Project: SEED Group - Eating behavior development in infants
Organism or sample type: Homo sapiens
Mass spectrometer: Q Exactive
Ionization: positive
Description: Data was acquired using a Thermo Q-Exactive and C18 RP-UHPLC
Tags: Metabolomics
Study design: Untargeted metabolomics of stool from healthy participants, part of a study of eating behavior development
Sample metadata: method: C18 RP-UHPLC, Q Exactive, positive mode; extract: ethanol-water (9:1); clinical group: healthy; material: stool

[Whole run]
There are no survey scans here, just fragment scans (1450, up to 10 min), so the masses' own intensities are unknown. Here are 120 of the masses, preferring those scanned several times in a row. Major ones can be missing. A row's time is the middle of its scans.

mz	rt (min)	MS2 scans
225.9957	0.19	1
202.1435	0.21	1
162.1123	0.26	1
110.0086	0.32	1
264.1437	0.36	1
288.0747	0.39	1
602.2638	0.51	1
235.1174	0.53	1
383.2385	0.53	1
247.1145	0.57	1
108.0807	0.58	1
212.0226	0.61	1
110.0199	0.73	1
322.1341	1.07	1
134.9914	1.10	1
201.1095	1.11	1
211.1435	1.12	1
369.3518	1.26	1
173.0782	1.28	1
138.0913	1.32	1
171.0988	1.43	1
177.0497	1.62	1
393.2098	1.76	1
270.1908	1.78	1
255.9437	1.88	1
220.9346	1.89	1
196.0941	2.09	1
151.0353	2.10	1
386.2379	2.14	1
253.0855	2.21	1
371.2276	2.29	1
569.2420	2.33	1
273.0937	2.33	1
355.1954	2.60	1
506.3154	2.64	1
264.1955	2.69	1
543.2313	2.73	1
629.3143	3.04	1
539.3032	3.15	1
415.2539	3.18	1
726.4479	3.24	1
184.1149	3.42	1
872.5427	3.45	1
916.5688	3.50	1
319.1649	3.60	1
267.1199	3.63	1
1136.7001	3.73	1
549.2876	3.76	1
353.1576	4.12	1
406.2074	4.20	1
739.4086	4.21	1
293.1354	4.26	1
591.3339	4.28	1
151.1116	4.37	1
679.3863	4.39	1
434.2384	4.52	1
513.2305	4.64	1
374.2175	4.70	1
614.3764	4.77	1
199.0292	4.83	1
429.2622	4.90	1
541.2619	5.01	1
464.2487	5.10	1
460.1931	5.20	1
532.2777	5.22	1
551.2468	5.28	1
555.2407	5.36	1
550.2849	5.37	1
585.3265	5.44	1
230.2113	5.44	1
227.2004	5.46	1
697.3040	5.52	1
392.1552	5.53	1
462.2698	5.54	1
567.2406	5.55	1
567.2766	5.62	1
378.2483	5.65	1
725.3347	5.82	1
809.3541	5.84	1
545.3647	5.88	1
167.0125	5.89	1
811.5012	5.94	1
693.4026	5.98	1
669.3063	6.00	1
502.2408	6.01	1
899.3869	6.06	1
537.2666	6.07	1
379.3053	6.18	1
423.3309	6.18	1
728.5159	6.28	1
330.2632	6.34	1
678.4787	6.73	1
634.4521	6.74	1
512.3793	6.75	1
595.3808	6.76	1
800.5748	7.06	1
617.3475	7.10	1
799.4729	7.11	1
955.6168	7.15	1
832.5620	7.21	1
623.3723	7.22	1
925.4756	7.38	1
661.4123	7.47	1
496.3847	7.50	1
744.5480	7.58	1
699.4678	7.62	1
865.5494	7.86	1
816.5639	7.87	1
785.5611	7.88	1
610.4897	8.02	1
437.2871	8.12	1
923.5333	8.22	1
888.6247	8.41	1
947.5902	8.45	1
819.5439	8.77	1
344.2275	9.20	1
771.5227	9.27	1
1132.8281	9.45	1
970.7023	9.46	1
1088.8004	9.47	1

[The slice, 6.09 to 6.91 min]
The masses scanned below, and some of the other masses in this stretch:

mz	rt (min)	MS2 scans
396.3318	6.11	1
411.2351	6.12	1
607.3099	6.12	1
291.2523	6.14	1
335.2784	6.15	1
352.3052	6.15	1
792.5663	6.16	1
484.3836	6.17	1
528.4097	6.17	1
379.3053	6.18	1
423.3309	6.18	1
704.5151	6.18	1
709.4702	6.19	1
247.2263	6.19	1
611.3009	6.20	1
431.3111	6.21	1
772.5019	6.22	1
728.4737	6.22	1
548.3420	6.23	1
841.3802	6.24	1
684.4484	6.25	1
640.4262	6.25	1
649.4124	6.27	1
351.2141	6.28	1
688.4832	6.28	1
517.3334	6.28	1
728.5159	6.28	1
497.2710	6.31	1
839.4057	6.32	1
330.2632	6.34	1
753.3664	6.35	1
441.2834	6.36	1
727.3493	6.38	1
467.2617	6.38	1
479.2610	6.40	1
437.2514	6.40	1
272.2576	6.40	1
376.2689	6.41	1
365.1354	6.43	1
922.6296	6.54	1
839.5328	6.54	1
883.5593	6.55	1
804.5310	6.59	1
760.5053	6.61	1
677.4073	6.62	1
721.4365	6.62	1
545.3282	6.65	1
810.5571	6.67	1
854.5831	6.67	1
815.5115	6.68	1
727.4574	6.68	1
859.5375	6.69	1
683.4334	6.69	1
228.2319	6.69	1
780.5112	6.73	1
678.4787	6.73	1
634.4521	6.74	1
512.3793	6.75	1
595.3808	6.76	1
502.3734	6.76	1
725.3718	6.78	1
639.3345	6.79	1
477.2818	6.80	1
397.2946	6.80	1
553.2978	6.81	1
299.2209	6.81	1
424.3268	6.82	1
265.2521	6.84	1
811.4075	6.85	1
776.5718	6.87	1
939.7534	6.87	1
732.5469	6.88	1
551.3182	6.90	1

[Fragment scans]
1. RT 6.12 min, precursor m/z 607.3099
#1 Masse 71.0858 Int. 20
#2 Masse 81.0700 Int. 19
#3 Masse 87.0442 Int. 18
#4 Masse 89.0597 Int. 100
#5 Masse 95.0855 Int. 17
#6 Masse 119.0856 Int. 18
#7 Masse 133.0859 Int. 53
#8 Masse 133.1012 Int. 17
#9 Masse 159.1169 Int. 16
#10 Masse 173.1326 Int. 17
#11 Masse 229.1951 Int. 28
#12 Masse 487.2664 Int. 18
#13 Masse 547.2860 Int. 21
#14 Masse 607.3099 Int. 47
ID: Tentative composition C30H48NaO11+. Another ion of the same compound would help confirm this. (p = 0.62).
Peak assignments: m/z 607.3099 C30H48NaO11+ (precursor) | m/z 547.2860 C28H44NaO9+ loss of C2H4O2 | m/z 487.2664 C26H40NaO7+ loss of C4H8O4 | m/z 229.1951 C17H25+ | m/z 173.1326 C13H17+ | m/z 159.1169 C12H15+ | m/z 119.0856 C9H11+ | m/z 95.0855 C7H11+ | m/z 89.0597 C4H9O2+ | m/z 87.0442 C4H7O2+ | m/z 81.0700 C6H9+ | m/z 71.0858 C5H11+

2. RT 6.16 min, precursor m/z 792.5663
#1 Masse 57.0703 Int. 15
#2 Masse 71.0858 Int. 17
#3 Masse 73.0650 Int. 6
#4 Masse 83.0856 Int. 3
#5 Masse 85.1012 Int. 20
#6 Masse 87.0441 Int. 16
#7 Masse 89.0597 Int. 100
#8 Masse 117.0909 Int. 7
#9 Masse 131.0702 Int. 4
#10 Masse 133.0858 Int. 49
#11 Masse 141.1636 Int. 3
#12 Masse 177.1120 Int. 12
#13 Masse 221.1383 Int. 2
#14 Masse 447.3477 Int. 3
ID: [M+NH4]+ of C38H78O15; probably CCCCCCCCCCOCCOCCOCCOCCOCCOCCOCCOCCOCCOCCOCCOCCOCCOCCO or a near isomer. (p = 0.71). Class: Organooxygen compounds.
Peak assignments: m/z 177.1120 C8H17O4+ | m/z 117.0909 C6H13O2+ | m/z 89.0597 C4H9O2+ | m/z 87.0441 C4H7O2+ | m/z 85.1012 C6H13+ | m/z 73.0650 C4H9O+ | m/z 71.0858 C5H11+ | m/z 57.0703 C4H9+

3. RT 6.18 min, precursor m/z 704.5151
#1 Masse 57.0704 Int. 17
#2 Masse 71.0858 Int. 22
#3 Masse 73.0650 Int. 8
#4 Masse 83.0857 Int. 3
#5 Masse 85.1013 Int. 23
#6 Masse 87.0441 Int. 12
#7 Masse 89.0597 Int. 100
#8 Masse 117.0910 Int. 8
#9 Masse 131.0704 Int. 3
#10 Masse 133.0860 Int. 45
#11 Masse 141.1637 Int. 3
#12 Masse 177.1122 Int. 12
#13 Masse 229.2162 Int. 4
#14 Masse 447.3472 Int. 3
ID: [M+NH4]+ of C34H70O13; a weak lead is CCCCCCCCCCOCCOCCOCCOCCOCCOCCOCCOCCOCCOCCOCCOCCO or something close to it. (p = 0.58). Class: Organooxygen compounds.
Peak assignments: m/z 177.1122 C8H17O4+ | m/z 117.0910 C6H13O2+ | m/z 89.0597 C4H9O2+ | m/z 87.0441 C4H7O2+ | m/z 85.1013 C6H13+ | m/z 73.0650 C4H9O+ | m/z 71.0858 C5H11+ | m/z 57.0704 C4H9+

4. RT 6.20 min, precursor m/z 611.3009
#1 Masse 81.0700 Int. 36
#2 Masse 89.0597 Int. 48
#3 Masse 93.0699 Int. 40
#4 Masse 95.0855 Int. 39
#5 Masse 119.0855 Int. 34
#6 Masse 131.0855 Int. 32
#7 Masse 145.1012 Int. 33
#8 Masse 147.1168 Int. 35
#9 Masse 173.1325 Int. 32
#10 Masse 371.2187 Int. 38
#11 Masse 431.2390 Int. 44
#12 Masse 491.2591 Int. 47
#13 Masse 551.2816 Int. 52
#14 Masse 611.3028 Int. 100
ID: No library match. Ranked ion formulas (unconfirmed): C26H47N2O14+, score 0.12. Losses from the precursor: C2H4O2 to 551.2816, C6H12O6 to 431.2390. Low-mass fragments fit 173.1325 C13H17+, 147.1168 C11H15+, 145.1012 C11H13+, 131.0855 C10H11+, 119.0855 C9H11+, 95.0855 C7H11+, 93.0699 C7H9+, 89.0597 C4H9O2+, 81.0700 C6H9+. Possible markers: 89.0597 (polyethylene glycol unit).

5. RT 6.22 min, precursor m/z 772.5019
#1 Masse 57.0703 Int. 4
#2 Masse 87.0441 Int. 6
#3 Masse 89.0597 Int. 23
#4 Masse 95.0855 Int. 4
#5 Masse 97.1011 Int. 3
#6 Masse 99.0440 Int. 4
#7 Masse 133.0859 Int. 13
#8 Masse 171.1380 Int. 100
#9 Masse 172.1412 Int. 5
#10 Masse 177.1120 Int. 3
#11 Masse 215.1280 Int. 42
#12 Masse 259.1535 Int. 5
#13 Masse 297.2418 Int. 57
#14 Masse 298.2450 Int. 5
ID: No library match. Formula: undetermined. Low-mass fragments fit 171.1380 C10H19O2+, 89.0597 C4H9O2+, 87.0441 C4H7O2+. Possible markers: 89.0597 (polyethylene glycol unit).

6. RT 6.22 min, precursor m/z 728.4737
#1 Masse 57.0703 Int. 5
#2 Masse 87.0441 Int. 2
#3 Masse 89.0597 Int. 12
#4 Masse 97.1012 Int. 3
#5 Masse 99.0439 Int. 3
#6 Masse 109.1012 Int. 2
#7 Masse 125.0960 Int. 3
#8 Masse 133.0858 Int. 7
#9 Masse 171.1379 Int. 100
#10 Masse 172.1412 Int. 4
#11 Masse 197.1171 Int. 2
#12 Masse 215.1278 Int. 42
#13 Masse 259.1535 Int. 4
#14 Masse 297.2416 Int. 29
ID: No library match. Ranked ion formulas (unconfirmed): C42H66NO9+, score 0.58. Under C42H66NO9+: assigned ions: 297.2416 C18H33O3+, 259.1535 C13H23O5+, 215.1278 C11H19O4+, 171.1379 C10H19O2+, 57.0703 C4H9+.

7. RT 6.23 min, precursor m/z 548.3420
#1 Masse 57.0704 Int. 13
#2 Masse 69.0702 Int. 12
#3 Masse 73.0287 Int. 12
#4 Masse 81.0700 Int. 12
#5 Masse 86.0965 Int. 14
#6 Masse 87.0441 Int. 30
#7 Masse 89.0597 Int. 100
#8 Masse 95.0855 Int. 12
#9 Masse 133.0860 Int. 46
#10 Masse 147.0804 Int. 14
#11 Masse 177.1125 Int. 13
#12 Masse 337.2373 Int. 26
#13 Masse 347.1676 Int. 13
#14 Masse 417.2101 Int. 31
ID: Tentative composition C27H50NO10+. This scan alone may not settle the call. (p = 0.77).
Peak assignments: m/z 417.2101 C20H33O9+ loss of C7H17NO | m/z 337.2373 C20H33O4+ | m/z 177.1125 C8H17O4+ | m/z 147.0804 C10H11O+ | m/z 95.0855 C7H11+ | m/z 89.0597 C4H9O2+ | m/z 87.0441 C4H7O2+ | m/z 86.0965 C5H12N+ | m/z 81.0700 C6H9+ | m/z 73.0287 C3H5O2+ | m/z 69.0702 C5H9+ | m/z 57.0704 C4H9+

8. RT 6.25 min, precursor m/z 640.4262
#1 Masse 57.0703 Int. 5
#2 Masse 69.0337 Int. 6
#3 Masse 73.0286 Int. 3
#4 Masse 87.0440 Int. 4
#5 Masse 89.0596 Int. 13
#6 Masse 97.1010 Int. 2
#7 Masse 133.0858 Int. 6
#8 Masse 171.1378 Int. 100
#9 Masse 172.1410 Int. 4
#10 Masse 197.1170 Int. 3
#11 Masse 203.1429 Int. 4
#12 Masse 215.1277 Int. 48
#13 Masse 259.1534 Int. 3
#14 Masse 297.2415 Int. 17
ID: Tentative composition C31H62NO12+. (p = 0.56).
Peak assignments: m/z 297.2415 C18H33O3+ | m/z 215.1277 C11H19O4+ | m/z 171.1378 C10H19O2+ | m/z 89.0596 C4H9O2+ | m/z 87.0440 C4H7O2+ | m/z 69.0337 C4H5O+ | m/z 57.0703 C4H9+

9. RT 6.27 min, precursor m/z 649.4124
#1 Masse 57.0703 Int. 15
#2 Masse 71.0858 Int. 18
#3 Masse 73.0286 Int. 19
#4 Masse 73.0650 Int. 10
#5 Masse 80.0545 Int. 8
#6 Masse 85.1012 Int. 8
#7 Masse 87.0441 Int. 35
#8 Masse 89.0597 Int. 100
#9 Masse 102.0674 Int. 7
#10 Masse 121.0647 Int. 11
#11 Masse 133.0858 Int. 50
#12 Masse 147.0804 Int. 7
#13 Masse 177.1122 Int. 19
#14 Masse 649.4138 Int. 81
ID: C31H62NaO12+; most likely C31H62O12 as [M+Na]+. No structure assigned. Another ion of the same compound would help confirm this. (p = 0.83).
Peak assignments: m/z 649.4138 C31H62NaO12+ (precursor) | m/z 177.1122 C8H17O4+ | m/z 147.0804 C10H11O+ | m/z 121.0647 C8H9O+ | m/z 89.0597 C4H9O2+ | m/z 87.0441 C4H7O2+ | m/z 85.1012 C6H13+ | m/z 73.0650 C4H9O+ | m/z 73.0286 C3H5O2+ | m/z 71.0858 C5H11+ | m/z 57.0703 C4H9+

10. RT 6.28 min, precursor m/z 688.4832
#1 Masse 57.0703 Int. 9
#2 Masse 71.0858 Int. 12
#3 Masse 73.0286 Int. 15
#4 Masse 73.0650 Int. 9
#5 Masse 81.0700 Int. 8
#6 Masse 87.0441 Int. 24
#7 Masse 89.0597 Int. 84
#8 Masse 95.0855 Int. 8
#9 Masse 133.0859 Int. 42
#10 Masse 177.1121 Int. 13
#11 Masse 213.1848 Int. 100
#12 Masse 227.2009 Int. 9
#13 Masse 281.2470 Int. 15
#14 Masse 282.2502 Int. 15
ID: C33H70NO13+; most likely C33H66O13 as [M+NH4]+. No structure assigned. (p = 0.90).
Peak assignments: m/z 281.2470 C18H33O2+ | m/z 227.2009 C14H27O2+ | m/z 213.1848 C13H25O2+ | m/z 177.1121 C8H17O4+ | m/z 95.0855 C7H11+ | m/z 89.0597 C4H9O2+ | m/z 87.0441 C4H7O2+ | m/z 81.0700 C6H9+ | m/z 73.0650 C4H9O+ | m/z 73.0286 C3H5O2+ | m/z 71.0858 C5H11+ | m/z 57.0703 C4H9+
Structure candidates for C33H66O13 [M+NH4]+, most likely first: CCCCCCCCCCC(=O)OCCOCCOCCOCCOCCOCCOCCOCCOCCOCCOCCO (in silico), p=19% | something else, p=81%

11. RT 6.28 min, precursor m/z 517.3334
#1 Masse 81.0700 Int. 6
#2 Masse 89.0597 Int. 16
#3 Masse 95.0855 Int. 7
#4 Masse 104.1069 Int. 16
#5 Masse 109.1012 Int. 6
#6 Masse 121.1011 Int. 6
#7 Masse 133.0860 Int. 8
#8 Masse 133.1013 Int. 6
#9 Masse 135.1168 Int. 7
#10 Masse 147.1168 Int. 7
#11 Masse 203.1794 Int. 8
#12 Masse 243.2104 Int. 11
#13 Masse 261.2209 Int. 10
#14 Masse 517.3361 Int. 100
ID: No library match. Formula: undetermined. Low-mass fragments fit 147.1168 C11H15+, 135.1168 C10H15+, 121.1011 C9H13+, 109.1012 C8H13+, 104.1069 C5H14NO+, 95.0855 C7H11+, 89.0597 C4H9O2+, 81.0700 C6H9+. Possible markers: 104.1069 (choline), 89.0597 (polyethylene glycol unit).

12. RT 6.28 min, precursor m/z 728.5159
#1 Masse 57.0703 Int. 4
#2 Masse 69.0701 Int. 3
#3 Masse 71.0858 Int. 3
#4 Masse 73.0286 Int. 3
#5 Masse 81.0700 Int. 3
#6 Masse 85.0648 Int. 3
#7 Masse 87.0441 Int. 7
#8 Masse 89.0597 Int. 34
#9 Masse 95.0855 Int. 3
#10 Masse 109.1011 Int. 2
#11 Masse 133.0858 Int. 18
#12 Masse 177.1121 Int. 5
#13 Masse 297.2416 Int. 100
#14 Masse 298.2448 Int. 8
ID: C36H74NO13+; most likely C36H70O13 as [M+NH4]+. No structure assigned. (p = 0.82).
Peak assignments: m/z 297.2416 C18H33O3+ | m/z 177.1121 C8H17O4+ | m/z 89.0597 C4H9O2+ | m/z 87.0441 C4H7O2+
Structure candidates for C36H70O13 [M+NH4]+, most likely first: O=CCCCCCCCCCCCCCCC(=O)OCCOCCOCCOCCOCCOCCOCCOCCOCCOCCO (in silico), p=8% | O=C(O)CCCCCCCCCCCCCCCCC(=O)OCCOCCOCCOCCOCCOCCOCCOCCOCCO (in silico), p=3% | something else, p=89%

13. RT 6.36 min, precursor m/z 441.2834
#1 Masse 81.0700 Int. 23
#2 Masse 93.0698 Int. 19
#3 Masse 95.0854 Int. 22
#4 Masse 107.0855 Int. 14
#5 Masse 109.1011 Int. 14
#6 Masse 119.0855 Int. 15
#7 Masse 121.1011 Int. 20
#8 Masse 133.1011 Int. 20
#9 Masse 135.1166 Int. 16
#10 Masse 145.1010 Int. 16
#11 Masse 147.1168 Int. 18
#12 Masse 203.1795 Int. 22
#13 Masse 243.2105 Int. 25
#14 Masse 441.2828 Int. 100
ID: Tentative composition C22H42NaO7+. Another ion of the same compound would help confirm this. (p = 0.73).
Peak assignments: m/z 441.2828 C22H42NaO7+ (precursor) | m/z 203.1795 C15H23+ | m/z 147.1168 C11H15+ | m/z 145.1010 C11H13+ | m/z 135.1166 C10H15+ | m/z 121.1011 C9H13+ | m/z 119.0855 C9H11+ | m/z 109.1011 C8H13+ | m/z 107.0855 C8H11+ | m/z 95.0854 C7H11+ | m/z 93.0698 C7H9+ | m/z 81.0700 C6H9+

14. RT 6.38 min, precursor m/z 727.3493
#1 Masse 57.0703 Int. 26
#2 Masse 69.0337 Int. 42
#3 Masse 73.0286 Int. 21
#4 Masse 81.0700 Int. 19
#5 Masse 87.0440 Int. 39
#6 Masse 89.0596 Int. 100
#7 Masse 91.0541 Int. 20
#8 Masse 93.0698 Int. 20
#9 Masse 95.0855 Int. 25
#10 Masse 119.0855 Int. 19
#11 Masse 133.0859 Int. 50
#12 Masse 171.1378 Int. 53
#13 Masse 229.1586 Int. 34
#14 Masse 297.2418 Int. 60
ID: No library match. Ranked ion formulas (unconfirmed): C31H55N2O17+, score 0.40. Low-mass fragments fit 171.1378 C10H19O2+, 119.0855 C9H11+, 95.0855 C7H11+, 93.0698 C7H9+, 91.0541 C7H7+, 89.0596 C4H9O2+, 87.0440 C4H7O2+, 81.0700 C6H9+, 73.0286 C3H5O2+, 69.0337 C4H5O+, 57.0703 C4H9+. Possible markers: 91.0541 (benzyl or tropylium), 89.0596 (polyethylene glycol unit).

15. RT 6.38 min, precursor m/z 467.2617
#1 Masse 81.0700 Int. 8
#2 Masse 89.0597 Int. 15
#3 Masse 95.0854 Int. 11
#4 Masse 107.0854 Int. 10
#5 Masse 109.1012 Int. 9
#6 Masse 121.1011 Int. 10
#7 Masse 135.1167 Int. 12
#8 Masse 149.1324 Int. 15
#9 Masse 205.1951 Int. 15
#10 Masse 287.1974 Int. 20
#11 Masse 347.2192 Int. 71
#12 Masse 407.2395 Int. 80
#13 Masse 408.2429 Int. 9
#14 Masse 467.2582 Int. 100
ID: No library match. Ranked ion formulas (unconfirmed): C23H40NaO8+, score 0.18. Losses from the precursor: C2H4O2 to 407.2395, C6H12O6 to 287.1974. Low-mass fragments fit 149.1324 C11H17+, 135.1167 C10H15+, 121.1011 C9H13+, 109.1012 C8H13+, 107.0854 C8H11+, 95.0854 C7H11+, 89.0597 C4H9O2+, 81.0700 C6H9+. Possible markers: 89.0597 (polyethylene glycol unit).

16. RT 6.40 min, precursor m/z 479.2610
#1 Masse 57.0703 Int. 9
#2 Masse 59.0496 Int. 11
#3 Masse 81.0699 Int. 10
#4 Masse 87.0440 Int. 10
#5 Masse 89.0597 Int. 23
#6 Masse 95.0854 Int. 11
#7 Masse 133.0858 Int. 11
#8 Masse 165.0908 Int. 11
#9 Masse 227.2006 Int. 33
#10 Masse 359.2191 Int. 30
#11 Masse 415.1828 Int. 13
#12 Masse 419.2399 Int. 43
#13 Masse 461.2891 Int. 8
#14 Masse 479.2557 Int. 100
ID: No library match. Ranked ion formulas (unconfirmed): C24H40NaO8+, score 0.27. Losses from the precursor: C2H4O2 to 419.2399. Low-mass fragments fit 95.0854 C7H11+, 89.0597 C4H9O2+, 87.0440 C4H7O2+, 81.0699 C6H9+, 59.0496 C3H7O+, 57.0703 C4H9+. Possible markers: 89.0597 (polyethylene glycol unit).

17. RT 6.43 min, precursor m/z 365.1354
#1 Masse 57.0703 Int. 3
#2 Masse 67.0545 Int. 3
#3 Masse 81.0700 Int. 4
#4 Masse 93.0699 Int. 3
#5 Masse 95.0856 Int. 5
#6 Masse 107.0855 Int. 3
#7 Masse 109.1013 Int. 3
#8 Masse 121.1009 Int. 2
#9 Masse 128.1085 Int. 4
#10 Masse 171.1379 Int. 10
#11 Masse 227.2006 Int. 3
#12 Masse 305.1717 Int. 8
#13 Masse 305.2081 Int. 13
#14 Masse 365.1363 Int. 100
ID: C20H22NaO5+; most likely C20H22O5 as [M+Na]+. No structure assigned.

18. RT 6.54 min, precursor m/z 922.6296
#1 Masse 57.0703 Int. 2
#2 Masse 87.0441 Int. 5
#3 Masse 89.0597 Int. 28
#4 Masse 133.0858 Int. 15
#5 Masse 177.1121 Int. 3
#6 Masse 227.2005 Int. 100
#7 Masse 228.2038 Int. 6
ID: [M+NH4]+ of C44H88O18; a weak lead is CCCCCCCCCCCC(=O)OCCOCCOCCOCCOCCOCCOCCOCCOCCOCCOCCOCCOCCOCCOCCOCCO or something close to it. (p = 0.53). Class: Fatty Acyls.
Peak assignments: m/z 227.2005 C14H27O2+ | m/z 89.0597 C4H9O2+ | m/z 87.0441 C4H7O2+

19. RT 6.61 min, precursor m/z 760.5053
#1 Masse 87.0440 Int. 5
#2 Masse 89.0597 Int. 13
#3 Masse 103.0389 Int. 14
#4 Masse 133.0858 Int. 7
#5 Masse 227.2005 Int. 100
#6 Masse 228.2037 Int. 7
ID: [M+NH4]+ of C36H70O15; a weak lead is CCCCCCCCCCCC(=O)OCCOCCOCCOCCOCCOCCOCCOCCOCCOCCOCCOCC(=O)O or something close to it. (p = 0.67). Class: Carboxylic acids and derivatives.
Peak assignments: m/z 227.2005 C14H27O2+ | m/z 103.0389 C4H7O3+ | m/z 89.0597 C4H9O2+ | m/z 87.0440 C4H7O2+

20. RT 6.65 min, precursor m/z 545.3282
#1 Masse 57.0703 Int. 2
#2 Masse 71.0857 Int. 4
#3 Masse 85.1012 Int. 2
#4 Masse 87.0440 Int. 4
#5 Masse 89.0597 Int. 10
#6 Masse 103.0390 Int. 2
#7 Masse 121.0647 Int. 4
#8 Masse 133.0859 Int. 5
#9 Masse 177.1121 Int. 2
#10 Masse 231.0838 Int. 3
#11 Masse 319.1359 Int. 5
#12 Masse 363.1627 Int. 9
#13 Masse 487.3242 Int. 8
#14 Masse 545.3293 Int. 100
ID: [M+Na]+ of C26H50O10; a weak lead is CCCCCCCCCCCC(=O)OCCOCCOCCOCCOCCOCCOCC(=O)O or something close to it. (p = 0.64).
Peak assignments: m/z 545.3293 C26H50NaO10+ (precursor) | m/z 487.3242 C24H48NaO8+ loss of C2H2O2 | m/z 363.1627 C14H28NaO9+ loss of C12H22O | m/z 319.1359 C12H24NaO8+ | m/z 231.0838 C8H16NaO6+ | m/z 177.1121 C8H17O4+ | m/z 121.0647 C8H9O+ | m/z 103.0390 C4H7O3+ | m/z 89.0597 C4H9O2+ | m/z 87.0440 C4H7O2+ | m/z 85.1012 C6H13+ | m/z 71.0857 C5H11+ | m/z 57.0703 C4H9+

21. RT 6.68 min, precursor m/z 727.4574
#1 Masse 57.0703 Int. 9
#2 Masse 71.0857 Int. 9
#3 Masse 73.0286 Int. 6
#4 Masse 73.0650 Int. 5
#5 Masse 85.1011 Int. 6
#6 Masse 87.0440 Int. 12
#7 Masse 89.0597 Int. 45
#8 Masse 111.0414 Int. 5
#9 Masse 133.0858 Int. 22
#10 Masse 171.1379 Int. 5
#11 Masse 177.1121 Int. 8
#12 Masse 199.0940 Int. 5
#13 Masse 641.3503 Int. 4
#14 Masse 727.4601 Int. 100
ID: C37H68NaO12+; most likely C37H68O12 as [M+Na]+. No structure assigned. (p = 0.71).
Peak assignments: m/z 727.4601 C37H68NaO12+ (precursor) | m/z 641.3503 C31H54NaO12+ loss of C6H14 | m/z 199.0940 C8H16NaO4+ | m/z 177.1121 C8H17O4+ | m/z 171.1379 C10H19O2+ | m/z 111.0414 C4H8NaO2+ | m/z 89.0597 C4H9O2+ | m/z 87.0440 C4H7O2+ | m/z 85.1011 C6H13+ | m/z 73.0650 C4H9O+ | m/z 73.0286 C3H5O2+ | m/z 71.0857 C5H11+ | m/z 57.0703 C4H9+
Structure candidates for C37H68O12 [M+Na]+, most likely first: CCCCCCC(C)(C)c1ccc(OCCOCCOCCOCCOCCOCCOCCOCCOCCOCCOCCO)cc1, p=14% | CCCCCCCCCc1ccc(OCCOCCOCCOCCOCCOCCOCCOCCOCCOCCOCCO)cc1, p=6% | something else, p=80%

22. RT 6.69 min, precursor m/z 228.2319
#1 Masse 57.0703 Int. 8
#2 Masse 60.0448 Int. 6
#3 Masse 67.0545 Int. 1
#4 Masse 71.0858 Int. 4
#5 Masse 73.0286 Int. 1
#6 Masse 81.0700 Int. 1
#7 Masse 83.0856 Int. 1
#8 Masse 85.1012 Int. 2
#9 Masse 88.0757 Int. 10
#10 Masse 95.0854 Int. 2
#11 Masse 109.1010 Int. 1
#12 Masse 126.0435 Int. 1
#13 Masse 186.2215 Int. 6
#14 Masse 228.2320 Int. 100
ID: [M+H]+ of C14H29NO; a weak lead is N-dodecylacetamide, CCCCCCCCCCCCNC(C)=O or something close to it. (p = 0.50).
Peak assignments: m/z 228.2320 C14H30NO+ (precursor) | m/z 186.2215 C12H28N+ loss of C2H2O | m/z 109.1010 C8H13+ | m/z 95.0854 C7H11+ | m/z 88.0757 C4H10NO+ loss of C10H20 | m/z 85.1012 C6H13+ loss of C8H17NO | m/z 83.0856 C6H11+ loss of C8H19NO | m/z 81.0700 C6H9+ | m/z 71.0858 C5H11+ loss of C9H19NO | m/z 67.0545 C5H7+ | m/z 60.0448 C2H6NO+ loss of C12H24 | m/z 57.0703 C4H9+ loss of C10H21NO

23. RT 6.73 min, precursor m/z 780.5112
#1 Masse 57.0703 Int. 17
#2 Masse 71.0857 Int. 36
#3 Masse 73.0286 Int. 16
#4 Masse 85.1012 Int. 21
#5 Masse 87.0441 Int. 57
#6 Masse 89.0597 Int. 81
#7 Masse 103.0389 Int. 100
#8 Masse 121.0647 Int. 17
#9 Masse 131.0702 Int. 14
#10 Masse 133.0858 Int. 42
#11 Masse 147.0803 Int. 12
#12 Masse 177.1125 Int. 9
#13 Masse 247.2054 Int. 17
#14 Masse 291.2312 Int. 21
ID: [M+NH4]+ of C39H70O14; a weak lead is CCCCCCCCCc1ccc(OCCOCCOCCOCCOCCOCCOCCOCCOCCOCCOCCOCC(=O)O)cc1 or something close to it. (p = 0.53). Class: Phenol ethers.
Peak assignments: m/z 291.2312 C19H31O2+ | m/z 247.2054 C17H27O+ | m/z 177.1125 C8H17O4+ | m/z 147.0803 C10H11O+ | m/z 131.0702 C6H11O3+ | m/z 121.0647 C8H9O+ | m/z 103.0389 C4H7O3+ | m/z 89.0597 C4H9O2+ | m/z 87.0441 C4H7O2+ | m/z 85.1012 C6H13+ | m/z 73.0286 C3H5O2+ | m/z 71.0857 C5H11+ | m/z 57.0703 C4H9+
Structure candidates for C39H70O14 [M+NH4]+, most likely first: CCCCCCCCCc1ccc(OCCOCCOCCOCCOCCOCCOCCOCCOCCOCCOCCOCC(=O)O)cc1, p=43% | CCC(C)CCC(CC)c1ccc(OCCOCCOCCOCCOCCOCCOCCOCCOCCOCCOCCOCC(=O)O)cc1, p=6% | something else, p=51%

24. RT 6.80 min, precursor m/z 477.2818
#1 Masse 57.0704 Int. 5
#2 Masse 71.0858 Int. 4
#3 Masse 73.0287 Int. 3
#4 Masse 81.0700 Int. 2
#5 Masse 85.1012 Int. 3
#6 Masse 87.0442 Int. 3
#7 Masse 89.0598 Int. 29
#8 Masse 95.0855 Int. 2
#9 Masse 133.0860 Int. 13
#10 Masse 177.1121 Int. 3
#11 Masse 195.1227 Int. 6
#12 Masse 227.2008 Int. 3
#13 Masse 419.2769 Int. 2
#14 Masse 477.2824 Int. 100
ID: Tentative composition C25H42NaO7+. (p = 0.77).
Peak assignments: m/z 477.2824 C25H42NaO7+ (precursor) | m/z 419.2769 C23H40NaO5+ loss of C2H2O2 | m/z 227.2008 C14H27O2+ | m/z 195.1227 C8H19O5+ | m/z 95.0855 C7H11+ | m/z 87.0442 C4H7O2+ | m/z 85.1012 C6H13+ | m/z 81.0700 C6H9+ | m/z 73.0287 C3H5O2+ | m/z 71.0858 C5H11+ | m/z 57.0704 C4H9+

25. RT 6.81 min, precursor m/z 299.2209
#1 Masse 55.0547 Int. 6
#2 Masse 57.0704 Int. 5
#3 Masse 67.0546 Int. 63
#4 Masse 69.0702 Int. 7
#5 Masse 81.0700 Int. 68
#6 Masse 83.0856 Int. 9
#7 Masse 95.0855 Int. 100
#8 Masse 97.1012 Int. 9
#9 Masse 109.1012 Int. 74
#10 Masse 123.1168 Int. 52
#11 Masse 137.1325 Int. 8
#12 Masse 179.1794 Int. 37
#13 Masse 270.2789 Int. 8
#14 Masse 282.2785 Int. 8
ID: C17H31O4+; most likely C17H30O4 as [M+H]+. No structure assigned. (p = 0.85).
Peak assignments: m/z 179.1794 C13H23+ loss of C4H8O4 | m/z 137.1325 C10H17+ loss of C7H14O4 | m/z 123.1168 C9H15+ loss of C8H16O4 | m/z 109.1012 C8H13+ loss of C9H18O4 | m/z 97.1012 C7H13+ | m/z 95.0855 C7H11+ | m/z 83.0856 C6H11+ | m/z 81.0700 C6H9+ | m/z 69.0702 C5H9+ | m/z 67.0546 C5H7+ | m/z 57.0704 C4H9+ | m/z 55.0547 C4H7+

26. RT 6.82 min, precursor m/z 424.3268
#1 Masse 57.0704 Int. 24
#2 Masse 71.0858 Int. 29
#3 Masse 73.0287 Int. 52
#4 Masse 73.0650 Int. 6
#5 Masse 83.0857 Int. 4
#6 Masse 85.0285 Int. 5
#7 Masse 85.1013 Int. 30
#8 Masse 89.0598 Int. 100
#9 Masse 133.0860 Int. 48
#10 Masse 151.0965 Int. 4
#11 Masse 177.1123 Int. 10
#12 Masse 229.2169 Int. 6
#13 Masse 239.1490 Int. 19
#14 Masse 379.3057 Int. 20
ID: C21H46NO7+; most likely C21H42O7 as [M+NH4]+. No structure assigned. (p = 0.82). Class: Carboxylic acids and derivatives.
Peak assignments: m/z 379.3057 C20H43O6+ loss of CH3NO | m/z 239.1490 C10H23O6+ loss of C11H23NO | m/z 229.2169 C14H29O2+ loss of C7H17NO5 | m/z 177.1123 C8H17O4+ | m/z 151.0965 C6H15O4+ | m/z 89.0598 C4H9O2+ | m/z 85.1013 C6H13+ | m/z 85.0285 C4H5O2+ | m/z 73.0650 C4H9O+ | m/z 73.0287 C3H5O2+ | m/z 71.0858 C5H11+ | m/z 57.0704 C4H9+
Structure candidates for C21H42O7 [M+NH4]+, most likely first: CCCCCCCCCCOCCOCCOCCOCCOCCOC=O (in silico), p=17% | something else, p=83%

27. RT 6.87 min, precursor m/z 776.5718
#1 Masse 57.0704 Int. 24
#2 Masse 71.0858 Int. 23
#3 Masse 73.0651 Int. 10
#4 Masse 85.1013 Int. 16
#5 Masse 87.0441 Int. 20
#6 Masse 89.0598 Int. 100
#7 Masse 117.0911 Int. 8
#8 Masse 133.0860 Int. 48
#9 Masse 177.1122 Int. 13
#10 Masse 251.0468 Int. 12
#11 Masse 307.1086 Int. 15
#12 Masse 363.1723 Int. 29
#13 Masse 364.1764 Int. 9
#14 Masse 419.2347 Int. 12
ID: C38H82NO14+; most likely C38H78O14 as [M+NH4]+. No structure assigned. (p = 0.89). Class: Organooxygen compounds.
Peak assignments: m/z 177.1122 C8H17O4+ | m/z 117.0911 C6H13O2+ | m/z 89.0598 C4H9O2+ | m/z 87.0441 C4H7O2+ | m/z 85.1013 C6H13+ | m/z 73.0651 C4H9O+ | m/z 71.0858 C5H11+ | m/z 57.0704 C4H9+
Structure candidates for C38H78O14 [M+NH4]+, most likely first: CCCCCCCCCCCCOCCOCCOCCOCCOCCOCCOCCOCCOCCOCCOCCOCCOCCO, p=47% | something else, p=53%

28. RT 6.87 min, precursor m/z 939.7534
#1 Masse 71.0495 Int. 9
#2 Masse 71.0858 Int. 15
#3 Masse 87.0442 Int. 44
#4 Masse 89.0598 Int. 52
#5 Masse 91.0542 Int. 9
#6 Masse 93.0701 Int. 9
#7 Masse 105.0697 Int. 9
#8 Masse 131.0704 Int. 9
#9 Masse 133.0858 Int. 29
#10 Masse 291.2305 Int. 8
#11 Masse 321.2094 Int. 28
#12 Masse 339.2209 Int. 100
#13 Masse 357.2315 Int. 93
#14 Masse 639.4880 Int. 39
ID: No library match. Formula: undetermined. Low-mass fragments fit 131.0704 C6H11O3+, 105.0697 C8H9+, 93.0701 C7H9+, 91.0542 C7H7+, 89.0598 C4H9O2+, 87.0442 C4H7O2+, 71.0858 C5H11+, 71.0495 C4H7O+. Possible markers: 89.0598 (polyethylene glycol unit).

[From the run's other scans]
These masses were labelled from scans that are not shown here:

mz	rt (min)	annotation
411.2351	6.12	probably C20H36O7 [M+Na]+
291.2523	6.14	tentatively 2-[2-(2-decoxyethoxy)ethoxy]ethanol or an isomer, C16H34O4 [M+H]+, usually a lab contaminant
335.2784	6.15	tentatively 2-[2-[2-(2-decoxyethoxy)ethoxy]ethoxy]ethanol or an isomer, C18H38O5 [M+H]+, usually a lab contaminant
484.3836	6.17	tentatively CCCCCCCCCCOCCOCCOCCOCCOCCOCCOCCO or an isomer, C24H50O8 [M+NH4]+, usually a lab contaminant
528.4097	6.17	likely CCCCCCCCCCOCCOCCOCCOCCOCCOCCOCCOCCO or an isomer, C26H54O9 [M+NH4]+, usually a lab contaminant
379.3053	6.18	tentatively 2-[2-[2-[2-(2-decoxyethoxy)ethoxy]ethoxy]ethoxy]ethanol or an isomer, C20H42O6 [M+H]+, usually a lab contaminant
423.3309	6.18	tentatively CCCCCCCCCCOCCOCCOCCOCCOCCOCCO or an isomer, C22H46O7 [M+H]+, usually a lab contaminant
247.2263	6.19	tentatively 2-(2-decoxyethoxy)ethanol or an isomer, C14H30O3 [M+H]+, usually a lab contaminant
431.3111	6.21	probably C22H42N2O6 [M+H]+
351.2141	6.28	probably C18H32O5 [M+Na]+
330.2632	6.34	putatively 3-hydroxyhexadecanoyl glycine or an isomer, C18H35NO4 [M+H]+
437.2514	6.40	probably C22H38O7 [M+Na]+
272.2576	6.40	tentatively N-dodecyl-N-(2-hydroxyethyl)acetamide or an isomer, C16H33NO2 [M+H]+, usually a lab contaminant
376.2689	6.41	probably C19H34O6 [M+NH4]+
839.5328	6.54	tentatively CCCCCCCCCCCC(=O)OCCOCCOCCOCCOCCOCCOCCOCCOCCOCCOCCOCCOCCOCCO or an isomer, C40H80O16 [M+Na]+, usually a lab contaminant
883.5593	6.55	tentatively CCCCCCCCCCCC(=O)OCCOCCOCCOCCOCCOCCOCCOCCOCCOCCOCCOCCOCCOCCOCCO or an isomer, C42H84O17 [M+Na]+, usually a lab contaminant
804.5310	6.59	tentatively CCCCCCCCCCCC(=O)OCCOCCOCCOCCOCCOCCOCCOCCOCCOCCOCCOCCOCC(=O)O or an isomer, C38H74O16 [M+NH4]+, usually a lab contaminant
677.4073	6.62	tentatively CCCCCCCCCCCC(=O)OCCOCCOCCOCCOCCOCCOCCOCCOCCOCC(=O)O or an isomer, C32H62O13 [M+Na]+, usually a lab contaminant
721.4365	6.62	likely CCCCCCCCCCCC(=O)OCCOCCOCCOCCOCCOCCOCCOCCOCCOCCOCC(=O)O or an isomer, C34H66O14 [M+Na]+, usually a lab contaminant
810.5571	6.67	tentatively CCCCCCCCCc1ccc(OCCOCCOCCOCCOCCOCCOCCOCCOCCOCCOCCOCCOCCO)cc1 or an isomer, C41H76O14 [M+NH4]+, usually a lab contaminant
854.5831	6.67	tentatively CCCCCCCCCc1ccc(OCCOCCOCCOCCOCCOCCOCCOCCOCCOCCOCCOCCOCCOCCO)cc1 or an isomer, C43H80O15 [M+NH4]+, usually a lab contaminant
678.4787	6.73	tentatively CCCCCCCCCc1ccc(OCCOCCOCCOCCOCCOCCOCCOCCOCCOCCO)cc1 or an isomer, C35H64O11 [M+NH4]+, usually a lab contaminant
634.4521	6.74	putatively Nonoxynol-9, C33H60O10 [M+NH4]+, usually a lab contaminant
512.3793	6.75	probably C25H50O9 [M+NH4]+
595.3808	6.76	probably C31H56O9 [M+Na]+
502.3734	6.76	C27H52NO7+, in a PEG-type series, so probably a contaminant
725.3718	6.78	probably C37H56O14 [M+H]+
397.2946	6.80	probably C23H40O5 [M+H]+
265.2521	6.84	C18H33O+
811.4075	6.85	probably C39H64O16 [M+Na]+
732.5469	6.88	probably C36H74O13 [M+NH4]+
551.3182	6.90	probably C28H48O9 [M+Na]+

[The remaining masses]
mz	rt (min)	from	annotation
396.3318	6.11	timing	probably [M+NH4]+ of the molecule that gives 379.3053 (C20H42O6), usually a lab contaminant
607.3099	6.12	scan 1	tentatively C30H48NaO11+
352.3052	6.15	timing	probably [M+NH4]+ of the molecule that gives 335.2784 (C18H38O5), usually a lab contaminant
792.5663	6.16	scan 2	likely CCCCCCCCCCOCCOCCOCCOCCOCCOCCOCCOCCOCCOCCOCCOCCOCCOCCO or an isomer, C38H78O15 [M+NH4]+, usually a lab contaminant
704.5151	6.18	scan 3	tentatively CCCCCCCCCCOCCOCCOCCOCCOCCOCCOCCOCCOCCOCCOCCOCCO or an isomer, C34H70O13 [M+NH4]+, usually a lab contaminant
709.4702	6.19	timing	probably [M+Na]+ of the molecule that gives 704.5151 (C34H70O13), usually a lab contaminant
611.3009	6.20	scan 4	no label
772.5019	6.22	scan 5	no label
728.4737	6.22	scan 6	no label
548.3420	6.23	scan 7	tentatively C27H50NO10+
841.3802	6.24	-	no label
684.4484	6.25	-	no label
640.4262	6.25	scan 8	tentatively C31H62NO12+
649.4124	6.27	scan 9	probably C31H62O12 [M+Na]+
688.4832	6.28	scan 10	probably C33H66O13 [M+NH4]+
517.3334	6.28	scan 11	no label
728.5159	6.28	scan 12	probably C36H70O13 [M+NH4]+
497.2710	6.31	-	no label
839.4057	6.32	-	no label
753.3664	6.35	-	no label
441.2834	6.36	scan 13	tentatively C22H42NaO7+
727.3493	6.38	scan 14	no label
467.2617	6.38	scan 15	no label
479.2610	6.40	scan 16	no label
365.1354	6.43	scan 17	probably C20H22O5 [M+Na]+
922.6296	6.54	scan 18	tentatively CCCCCCCCCCCC(=O)OCCOCCOCCOCCOCCOCCOCCOCCOCCOCCOCCOCCOCCOCCOCCOCCO or an isomer, C44H88O18 [M+NH4]+, usually a lab contaminant
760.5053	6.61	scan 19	tentatively CCCCCCCCCCCC(=O)OCCOCCOCCOCCOCCOCCOCCOCCOCCOCCOCCOCC(=O)O or an isomer, C36H70O15 [M+NH4]+, usually a lab contaminant
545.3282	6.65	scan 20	tentatively CCCCCCCCCCCC(=O)OCCOCCOCCOCCOCCOCCOCC(=O)O or an isomer, C26H50O10 [M+Na]+, usually a lab contaminant
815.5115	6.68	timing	probably [M+Na]+ of the molecule that gives 810.5571 (C41H76O14), usually a lab contaminant
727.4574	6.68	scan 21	probably C37H68O12 [M+Na]+
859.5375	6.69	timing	probably [M+Na]+ of the molecule that gives 854.5831 (C43H80O15), usually a lab contaminant
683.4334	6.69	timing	probably [M+Na]+ of the molecule that gives 678.4787 (C35H64O11), usually a lab contaminant
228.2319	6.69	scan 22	tentatively N-dodecylacetamide or an isomer, C14H29NO [M+H]+, usually a lab contaminant
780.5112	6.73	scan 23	tentatively CCCCCCCCCc1ccc(OCCOCCOCCOCCOCCOCCOCCOCCOCCOCCOCCOCC(=O)O)cc1 or an isomer, C39H70O14 [M+NH4]+, usually a lab contaminant
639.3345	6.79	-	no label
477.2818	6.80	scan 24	tentatively C25H42NaO7+
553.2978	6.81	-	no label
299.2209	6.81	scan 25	probably C17H30O4 [M+H]+
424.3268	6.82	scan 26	probably C21H42O7 [M+NH4]+
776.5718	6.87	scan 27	probably C38H78O14 [M+NH4]+
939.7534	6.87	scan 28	no label

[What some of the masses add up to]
- At 6.15 min, 2 masses probably come from one molecule, tentatively 2-[2-[2-(2-decoxyethoxy)ethoxy]ethoxy]ethanol or an isomer (C18H38O5), usually a lab contaminant: 335.2784 [M+H]+ and 352.3052 [M+NH4]+.
- At 6.18 min, 2 masses probably come from one molecule, tentatively 2-[2-[2-[2-(2-decoxyethoxy)ethoxy]ethoxy]ethoxy]ethanol or an isomer (C20H42O6), usually a lab contaminant: 379.3053 [M+H]+ and 396.3318 [M+NH4]+.
- At 6.18 min, 2 masses probably come from one molecule, tentatively CCCCCCCCCCOCCOCCOCCOCCOCCOCCOCCOCCOCCOCCOCCOCCO or an isomer (C34H70O13), usually a lab contaminant: 704.5151 [M+NH4]+ and 709.4702 [M+Na]+.
- At 6.67 min, 2 masses probably come from one molecule, tentatively CCCCCCCCCc1ccc(OCCOCCOCCOCCOCCOCCOCCOCCOCCOCCOCCOCCOCCO)cc1 or an isomer (C41H76O14), usually a lab contaminant: 810.5571 [M+NH4]+ and 815.5115 [M+Na]+.
- At 6.67 min, 2 masses probably come from one molecule, tentatively CCCCCCCCCc1ccc(OCCOCCOCCOCCOCCOCCOCCOCCOCCOCCOCCOCCOCCOCCO)cc1 or an isomer (C43H80O15), usually a lab contaminant: 854.5831 [M+NH4]+ and 859.5375 [M+Na]+.
- At 6.73 min, 2 masses probably come from one molecule, tentatively CCCCCCCCCc1ccc(OCCOCCOCCOCCOCCOCCOCCOCCOCCOCCO)cc1 or an isomer (C35H64O11), usually a lab contaminant: 678.4787 [M+NH4]+ and 683.4334 [M+Na]+.